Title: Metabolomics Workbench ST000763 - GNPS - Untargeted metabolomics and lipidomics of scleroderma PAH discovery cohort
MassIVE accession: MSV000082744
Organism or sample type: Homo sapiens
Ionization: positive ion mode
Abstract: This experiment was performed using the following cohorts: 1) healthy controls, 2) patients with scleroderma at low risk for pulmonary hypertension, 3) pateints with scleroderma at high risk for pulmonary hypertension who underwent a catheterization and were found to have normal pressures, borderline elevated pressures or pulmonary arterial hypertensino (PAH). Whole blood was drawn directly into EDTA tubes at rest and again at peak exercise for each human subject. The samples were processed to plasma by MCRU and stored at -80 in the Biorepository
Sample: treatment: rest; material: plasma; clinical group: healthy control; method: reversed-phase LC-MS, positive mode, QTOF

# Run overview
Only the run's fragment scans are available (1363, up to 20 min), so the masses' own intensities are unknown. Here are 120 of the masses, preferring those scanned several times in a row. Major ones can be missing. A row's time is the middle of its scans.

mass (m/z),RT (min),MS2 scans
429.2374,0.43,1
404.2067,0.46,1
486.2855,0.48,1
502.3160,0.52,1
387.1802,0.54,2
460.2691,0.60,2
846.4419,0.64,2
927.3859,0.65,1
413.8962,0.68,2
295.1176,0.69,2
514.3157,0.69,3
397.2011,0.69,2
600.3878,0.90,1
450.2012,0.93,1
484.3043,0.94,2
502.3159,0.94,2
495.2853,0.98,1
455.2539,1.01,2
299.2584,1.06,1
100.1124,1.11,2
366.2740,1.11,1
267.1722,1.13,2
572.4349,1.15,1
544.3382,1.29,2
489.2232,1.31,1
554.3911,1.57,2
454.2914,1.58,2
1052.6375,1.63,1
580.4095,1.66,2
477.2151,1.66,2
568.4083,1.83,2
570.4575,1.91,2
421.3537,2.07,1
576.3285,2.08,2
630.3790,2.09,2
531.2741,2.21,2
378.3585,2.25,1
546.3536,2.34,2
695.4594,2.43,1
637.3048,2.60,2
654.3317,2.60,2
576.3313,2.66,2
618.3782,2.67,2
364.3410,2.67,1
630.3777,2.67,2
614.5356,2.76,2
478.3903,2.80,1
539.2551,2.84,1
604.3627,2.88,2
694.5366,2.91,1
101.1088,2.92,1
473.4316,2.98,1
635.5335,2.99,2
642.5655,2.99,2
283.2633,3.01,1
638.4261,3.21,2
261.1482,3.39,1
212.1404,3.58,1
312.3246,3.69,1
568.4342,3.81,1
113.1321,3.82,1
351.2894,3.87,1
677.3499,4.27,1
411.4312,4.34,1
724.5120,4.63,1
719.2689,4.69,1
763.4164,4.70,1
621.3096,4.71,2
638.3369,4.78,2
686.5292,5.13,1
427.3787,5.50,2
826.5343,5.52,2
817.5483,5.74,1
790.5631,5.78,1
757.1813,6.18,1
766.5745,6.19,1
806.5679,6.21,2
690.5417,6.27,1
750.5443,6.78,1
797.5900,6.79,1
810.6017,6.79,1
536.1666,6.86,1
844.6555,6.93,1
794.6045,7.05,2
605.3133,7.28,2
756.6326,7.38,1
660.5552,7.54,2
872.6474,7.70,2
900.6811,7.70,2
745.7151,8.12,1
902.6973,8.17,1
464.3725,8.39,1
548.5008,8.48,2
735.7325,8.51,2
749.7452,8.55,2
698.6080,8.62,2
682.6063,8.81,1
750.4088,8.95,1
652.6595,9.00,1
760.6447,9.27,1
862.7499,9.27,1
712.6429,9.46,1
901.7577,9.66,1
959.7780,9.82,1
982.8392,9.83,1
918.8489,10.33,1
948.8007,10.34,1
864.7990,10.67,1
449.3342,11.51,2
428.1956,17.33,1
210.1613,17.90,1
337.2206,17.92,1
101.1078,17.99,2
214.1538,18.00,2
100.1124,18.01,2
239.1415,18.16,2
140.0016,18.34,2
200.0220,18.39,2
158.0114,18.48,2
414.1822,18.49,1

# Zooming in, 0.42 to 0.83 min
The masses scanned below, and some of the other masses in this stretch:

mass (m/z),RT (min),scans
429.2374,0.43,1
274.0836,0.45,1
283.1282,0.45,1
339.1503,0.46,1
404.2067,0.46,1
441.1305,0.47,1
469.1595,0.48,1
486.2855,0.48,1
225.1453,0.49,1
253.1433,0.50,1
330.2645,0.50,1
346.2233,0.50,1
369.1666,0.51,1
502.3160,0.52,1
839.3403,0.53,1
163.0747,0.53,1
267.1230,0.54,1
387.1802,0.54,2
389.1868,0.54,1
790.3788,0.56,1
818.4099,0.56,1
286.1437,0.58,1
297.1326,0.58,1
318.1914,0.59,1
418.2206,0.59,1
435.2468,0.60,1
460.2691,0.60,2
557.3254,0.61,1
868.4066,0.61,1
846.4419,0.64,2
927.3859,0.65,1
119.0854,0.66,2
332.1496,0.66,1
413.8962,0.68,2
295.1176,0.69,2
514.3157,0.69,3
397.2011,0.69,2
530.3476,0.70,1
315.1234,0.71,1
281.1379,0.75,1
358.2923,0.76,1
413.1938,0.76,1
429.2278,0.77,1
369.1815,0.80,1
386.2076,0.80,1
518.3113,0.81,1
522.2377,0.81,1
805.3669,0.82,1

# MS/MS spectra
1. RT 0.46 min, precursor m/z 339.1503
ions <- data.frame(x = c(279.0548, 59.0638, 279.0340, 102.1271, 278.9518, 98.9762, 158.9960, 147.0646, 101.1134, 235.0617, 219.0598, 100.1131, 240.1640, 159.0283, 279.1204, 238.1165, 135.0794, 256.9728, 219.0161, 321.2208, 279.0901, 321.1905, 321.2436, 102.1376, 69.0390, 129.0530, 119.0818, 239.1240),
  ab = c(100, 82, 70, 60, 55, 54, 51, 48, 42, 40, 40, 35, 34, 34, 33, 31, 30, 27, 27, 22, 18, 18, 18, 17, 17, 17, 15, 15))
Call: By mass alone: 102.1271 C6H16N+, 100.1131 C6H14N+.

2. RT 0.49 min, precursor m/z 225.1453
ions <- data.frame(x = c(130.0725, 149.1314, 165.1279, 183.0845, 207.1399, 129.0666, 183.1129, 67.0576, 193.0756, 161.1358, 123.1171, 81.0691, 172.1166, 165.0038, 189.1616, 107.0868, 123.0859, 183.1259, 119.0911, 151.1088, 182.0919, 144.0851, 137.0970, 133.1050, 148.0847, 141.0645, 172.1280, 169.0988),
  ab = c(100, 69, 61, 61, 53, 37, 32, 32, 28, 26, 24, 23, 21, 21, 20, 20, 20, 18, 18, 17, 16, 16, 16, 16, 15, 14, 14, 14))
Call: Unknown.

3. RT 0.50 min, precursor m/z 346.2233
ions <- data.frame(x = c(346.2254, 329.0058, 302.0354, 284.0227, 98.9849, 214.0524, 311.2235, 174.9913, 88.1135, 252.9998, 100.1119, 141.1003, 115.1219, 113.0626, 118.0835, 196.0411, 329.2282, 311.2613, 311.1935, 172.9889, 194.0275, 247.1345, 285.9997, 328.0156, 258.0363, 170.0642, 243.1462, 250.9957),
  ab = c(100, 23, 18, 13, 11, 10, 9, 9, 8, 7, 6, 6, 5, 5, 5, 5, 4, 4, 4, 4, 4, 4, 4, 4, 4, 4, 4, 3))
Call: By mass alone: 115.1219 C6H15N2+, 100.1119 C6H14N+.

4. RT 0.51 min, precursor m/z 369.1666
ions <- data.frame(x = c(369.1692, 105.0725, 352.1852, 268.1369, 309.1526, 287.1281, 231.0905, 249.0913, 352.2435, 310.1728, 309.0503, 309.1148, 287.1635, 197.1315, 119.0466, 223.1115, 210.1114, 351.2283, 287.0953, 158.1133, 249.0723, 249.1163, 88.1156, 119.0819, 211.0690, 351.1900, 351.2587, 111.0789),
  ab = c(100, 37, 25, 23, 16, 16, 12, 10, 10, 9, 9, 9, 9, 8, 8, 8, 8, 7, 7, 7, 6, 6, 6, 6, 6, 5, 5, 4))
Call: Ion formula probably C20H26NaO5+.

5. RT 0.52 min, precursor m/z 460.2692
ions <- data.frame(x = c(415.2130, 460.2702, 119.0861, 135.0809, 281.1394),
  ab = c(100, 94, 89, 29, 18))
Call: Ion formula probably C26H38NO6+. (p = 0.59).
Fragment ions: 119.0861 = C9H11+ | 135.0809 = C9H11O+ | 281.1394 = C15H21O5+ (C11H17NO lost) | 415.2130 = C24H31O6+ (C2H7N lost) | 460.2702 = C26H38NO6+ precursor

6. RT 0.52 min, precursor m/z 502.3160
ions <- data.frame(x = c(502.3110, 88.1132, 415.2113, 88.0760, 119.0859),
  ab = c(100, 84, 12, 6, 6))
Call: Formula candidates: C29H44NO6+ 0.61. Under C29H44NO6+: assigned ions: 415.2113 C24H31O6+, 119.0859 C9H11+.

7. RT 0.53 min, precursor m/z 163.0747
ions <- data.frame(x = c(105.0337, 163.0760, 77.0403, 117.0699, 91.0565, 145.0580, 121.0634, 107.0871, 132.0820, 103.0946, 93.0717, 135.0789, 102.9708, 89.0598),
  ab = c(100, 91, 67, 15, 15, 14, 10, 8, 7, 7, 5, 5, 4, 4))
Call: Ion formula probably C10H11O2+. May be an in-source fragment. (p = 0.72).
Fragment ions: 105.0337 = C7H5O+ (C3H6O lost) | 117.0699 = C9H9+ (CH2O2 lost) | 163.0760 = C10H11O2+ precursor

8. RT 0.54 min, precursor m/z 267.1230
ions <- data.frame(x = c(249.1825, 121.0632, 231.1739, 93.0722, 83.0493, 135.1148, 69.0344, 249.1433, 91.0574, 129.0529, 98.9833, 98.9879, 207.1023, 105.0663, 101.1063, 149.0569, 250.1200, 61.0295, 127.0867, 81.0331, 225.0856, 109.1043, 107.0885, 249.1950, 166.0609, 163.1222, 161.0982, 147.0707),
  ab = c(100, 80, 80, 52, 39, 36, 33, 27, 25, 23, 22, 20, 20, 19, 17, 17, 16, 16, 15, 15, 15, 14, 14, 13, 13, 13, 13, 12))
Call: Losses from the precursor: C2H4O2 to 207.1023. By mass alone: 101.1063 C5H13N2+, 69.0344 C4H5O+, 61.0295 C2H5O2+.

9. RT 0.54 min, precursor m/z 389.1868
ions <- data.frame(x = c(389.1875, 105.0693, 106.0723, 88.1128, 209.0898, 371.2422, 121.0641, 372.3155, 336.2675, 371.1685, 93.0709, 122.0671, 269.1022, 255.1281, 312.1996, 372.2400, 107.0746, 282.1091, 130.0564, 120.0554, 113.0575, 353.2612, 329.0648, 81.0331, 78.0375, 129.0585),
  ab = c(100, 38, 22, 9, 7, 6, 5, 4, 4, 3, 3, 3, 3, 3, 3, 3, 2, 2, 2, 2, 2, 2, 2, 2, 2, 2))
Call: By mass alone: 105.0693 C8H9+, 93.0709 C7H9+, 88.1128 C5H14N+.

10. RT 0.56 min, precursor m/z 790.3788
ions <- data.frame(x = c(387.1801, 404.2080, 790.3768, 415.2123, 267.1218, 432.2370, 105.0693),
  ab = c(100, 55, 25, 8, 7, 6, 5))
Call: C44H56NO12+; most likely C22H26O6 as [2M+NH4]+. No structure assigned. Another ion of the same compound would help confirm this. (p = 0.81).
Fragment ions: 105.0693 = C8H9+ | 267.1218 = C14H19O5+ | 387.1801 = C22H27O6+ | 404.2080 = C22H30NO6+ | 415.2123 = C24H31O6+ | 432.2370 = C24H34NO6+ | 790.3768 = C44H56NO12+ precursor

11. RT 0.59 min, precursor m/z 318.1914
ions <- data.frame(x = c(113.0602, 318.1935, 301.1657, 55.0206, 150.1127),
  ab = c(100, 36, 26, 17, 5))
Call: Losses from the precursor: NH3 to 301.1657. Formula candidates: C15H28NO6+ 0.83. Under C15H28NO6+: fragments: 301.1657 C15H25O6+, 150.1127 C6H16NO3+, 113.0602 C6H9O2+.

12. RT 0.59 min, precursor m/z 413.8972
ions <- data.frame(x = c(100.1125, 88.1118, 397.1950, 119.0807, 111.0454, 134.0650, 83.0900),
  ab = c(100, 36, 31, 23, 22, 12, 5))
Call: By mass alone: 119.0807 C4H11N2O2+, 100.1125 C6H14N+, 88.1118 C5H14N+.

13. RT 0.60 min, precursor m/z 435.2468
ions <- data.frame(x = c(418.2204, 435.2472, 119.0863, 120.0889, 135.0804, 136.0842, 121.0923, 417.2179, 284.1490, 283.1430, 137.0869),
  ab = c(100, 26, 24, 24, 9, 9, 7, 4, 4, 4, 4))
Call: Losses from the precursor: NH3 to 418.2204. Formula candidates: C23H35N2O6+ 0.61; C21H36N2NaO6+ 0.20. Under C23H35N2O6+: assigned product ions: 418.2204 C23H32NO6+, 284.1490 C14H22NO5+, 135.0804 C9H11O+, 119.0863 C9H11+.

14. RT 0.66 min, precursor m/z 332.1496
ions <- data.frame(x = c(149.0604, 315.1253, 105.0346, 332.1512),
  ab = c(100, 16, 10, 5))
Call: Likely Diethylene glycol dibenzoate, O=C(OCCOCCOC(=O)c1ccccc1)c1ccccc1 (C18H18O5, [M+NH4]+). (p = 0.87).
Fragment ions: 105.0346 = C7H5O+ benzoyl | 149.0604 = C9H9O2+ (*CCOC(=O)c1ccccc1) | 332.1512 = C18H22NO5+ precursor
Candidates for C18H18O5 [M+NH4]+, with the chance of each: Diethylene glycol dibenzoate, O=C(OCCOCCOC(=O)c1ccccc1)c1ccccc1, p=0.87 | not listed, p=0.13

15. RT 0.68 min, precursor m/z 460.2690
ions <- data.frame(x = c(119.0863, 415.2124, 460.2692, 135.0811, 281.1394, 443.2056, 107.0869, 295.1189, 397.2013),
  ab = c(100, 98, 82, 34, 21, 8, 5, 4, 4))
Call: Ion formula probably C26H38NO6+. (p = 0.59).
Fragment ions: 119.0863 = C9H11+ | 135.0811 = C9H11O+ | 281.1394 = C15H21O5+ (C11H17NO lost) | 295.1189 = C15H19O6+ (C11H19N lost) | 397.2013 = C24H29O5+ | 415.2124 = C24H31O6+ (C2H7N lost) | 460.2692 = C26H38NO6+ precursor

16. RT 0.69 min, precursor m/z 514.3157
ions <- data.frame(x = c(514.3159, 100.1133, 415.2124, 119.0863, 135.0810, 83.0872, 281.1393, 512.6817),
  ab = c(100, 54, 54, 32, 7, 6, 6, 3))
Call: By mass alone: 135.0810 C9H11O+, 119.0863 C9H11+.

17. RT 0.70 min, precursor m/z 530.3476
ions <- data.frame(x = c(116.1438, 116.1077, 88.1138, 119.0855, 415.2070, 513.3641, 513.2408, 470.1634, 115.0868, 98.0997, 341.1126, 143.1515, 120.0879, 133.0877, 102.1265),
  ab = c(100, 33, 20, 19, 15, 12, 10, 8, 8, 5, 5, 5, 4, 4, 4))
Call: By mass alone: 119.0855 C9H11+, 116.1438 C7H18N+, 116.1077 C6H14NO+, 115.0868 C5H11N2O+.

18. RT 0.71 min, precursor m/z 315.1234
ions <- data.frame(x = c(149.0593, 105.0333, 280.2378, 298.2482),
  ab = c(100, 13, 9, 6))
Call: Elutes with scan 14, and together they fit one molecule, C18H18O5, as [M+NH4]+ there and [M+H]+ here. Likely Diethylene glycol dibenzoate, O=C(OCCOCCOC(=O)c1ccccc1)c1ccccc1 (C18H18O5, [M+H]+). (p = 0.87). Class: Benzene and substituted derivatives.
Fragment ions: 105.0333 = C7H5O+ benzoyl | 149.0593 = C9H9O2+ (*CCOC(=O)c1ccccc1)
Candidates for C18H18O5 [M+H]+, with the chance of each: Diethylene glycol dibenzoate, O=C(OCCOCCOC(=O)c1ccccc1)c1ccccc1, p=0.87 | not listed, p=0.13

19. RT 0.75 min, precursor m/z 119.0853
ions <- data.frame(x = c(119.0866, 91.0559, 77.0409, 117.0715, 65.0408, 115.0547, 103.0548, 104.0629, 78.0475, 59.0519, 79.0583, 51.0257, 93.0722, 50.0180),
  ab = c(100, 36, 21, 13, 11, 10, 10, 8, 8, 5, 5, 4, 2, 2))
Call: Ion formula probably C9H11+. May be an in-source fragment.

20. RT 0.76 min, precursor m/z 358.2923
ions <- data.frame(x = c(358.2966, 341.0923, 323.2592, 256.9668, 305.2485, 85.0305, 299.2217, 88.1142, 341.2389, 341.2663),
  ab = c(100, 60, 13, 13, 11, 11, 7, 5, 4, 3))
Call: The ion is C20H40NO4+.

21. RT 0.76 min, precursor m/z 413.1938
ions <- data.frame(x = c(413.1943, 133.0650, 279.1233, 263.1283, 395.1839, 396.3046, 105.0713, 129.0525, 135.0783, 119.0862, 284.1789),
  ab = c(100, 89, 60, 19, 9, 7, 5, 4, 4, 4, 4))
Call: C24H29O6+; most likely C24H28O6 as [M+H]+. No structure assigned. (p = 0.88).
Fragment ions: 119.0862 = C9H11+ | 133.0650 = C9H9O+ | 263.1283 = C15H19O4+ (C9H10O2 lost) | 279.1233 = C15H19O5+ (C9H10O lost) | 395.1839 = C24H27O5+ (H2O lost) | 413.1943 = C24H29O6+ precursor

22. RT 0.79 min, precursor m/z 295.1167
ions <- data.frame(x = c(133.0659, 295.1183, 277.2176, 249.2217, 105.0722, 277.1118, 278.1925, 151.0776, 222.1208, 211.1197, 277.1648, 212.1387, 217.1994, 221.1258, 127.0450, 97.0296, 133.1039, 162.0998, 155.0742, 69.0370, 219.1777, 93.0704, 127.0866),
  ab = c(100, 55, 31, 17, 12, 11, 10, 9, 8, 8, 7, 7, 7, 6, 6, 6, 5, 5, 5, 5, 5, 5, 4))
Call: Ion formula probably C15H19O6+. This scan alone may not settle the call. (p = 0.89).
Fragment ions: 93.0704 = C7H9+ | 133.0659 = C9H9O+ (C6H10O5 lost) | 295.1183 = C15H19O6+ precursor

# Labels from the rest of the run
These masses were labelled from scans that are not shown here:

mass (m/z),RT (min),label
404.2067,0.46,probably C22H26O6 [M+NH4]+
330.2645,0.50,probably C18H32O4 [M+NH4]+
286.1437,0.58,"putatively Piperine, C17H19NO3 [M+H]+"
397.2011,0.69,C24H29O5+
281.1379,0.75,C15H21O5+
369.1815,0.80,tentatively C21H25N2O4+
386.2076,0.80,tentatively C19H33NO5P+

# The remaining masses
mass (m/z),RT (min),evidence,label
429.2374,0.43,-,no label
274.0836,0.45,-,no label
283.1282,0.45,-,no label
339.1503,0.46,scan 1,no label
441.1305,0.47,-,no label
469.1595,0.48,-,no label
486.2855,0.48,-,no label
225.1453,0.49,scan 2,no label
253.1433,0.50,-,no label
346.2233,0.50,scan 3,no label
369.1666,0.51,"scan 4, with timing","tentatively C20H26NaO5+, though it may just be [M+H-H2O]+ of the molecule that gives 790.3788 (C22H26O6)"
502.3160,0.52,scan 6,no label
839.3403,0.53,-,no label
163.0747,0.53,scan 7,tentatively C10H11O2+
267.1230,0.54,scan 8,no label
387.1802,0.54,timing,probably [M+H]+ of the molecule that gives 404.2067 (C22H26O6)
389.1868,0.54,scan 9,no label
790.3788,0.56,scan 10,probably C22H26O6 [2M+NH4]+
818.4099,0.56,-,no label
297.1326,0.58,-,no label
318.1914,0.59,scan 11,no label
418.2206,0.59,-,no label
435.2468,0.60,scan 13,no label
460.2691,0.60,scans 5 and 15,tentatively C26H38NO6+
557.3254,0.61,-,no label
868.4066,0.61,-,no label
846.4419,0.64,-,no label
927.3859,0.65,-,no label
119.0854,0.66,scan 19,tentatively C9H11+
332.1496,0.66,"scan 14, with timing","probably [M+NH4]+ of the molecule that gives 315.1234 (likely Diethylene glycol dibenzoate), usually a lab contaminant"
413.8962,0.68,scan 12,no label
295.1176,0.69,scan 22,tentatively C15H19O6+
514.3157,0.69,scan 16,no label
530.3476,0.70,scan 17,no label
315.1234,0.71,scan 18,"likely Diethylene glycol dibenzoate, C18H18O5 [M+H]+, usually a lab contaminant"
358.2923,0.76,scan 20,probably C20H40NO4+
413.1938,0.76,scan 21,probably C24H28O6 [M+H]+
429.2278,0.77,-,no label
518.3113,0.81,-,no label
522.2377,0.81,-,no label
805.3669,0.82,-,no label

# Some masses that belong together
- At 0.46 min, 2 masses probably come from one molecule, C22H26O6: 404.2067 [M+NH4]+ and 387.1802 [M+H]+.
- At 0.71 min, 2 masses probably come from one molecule, likely Diethylene glycol dibenzoate (C18H18O5), usually a lab contaminant: 315.1234 [M+H]+ and 332.1496 [M+NH4]+.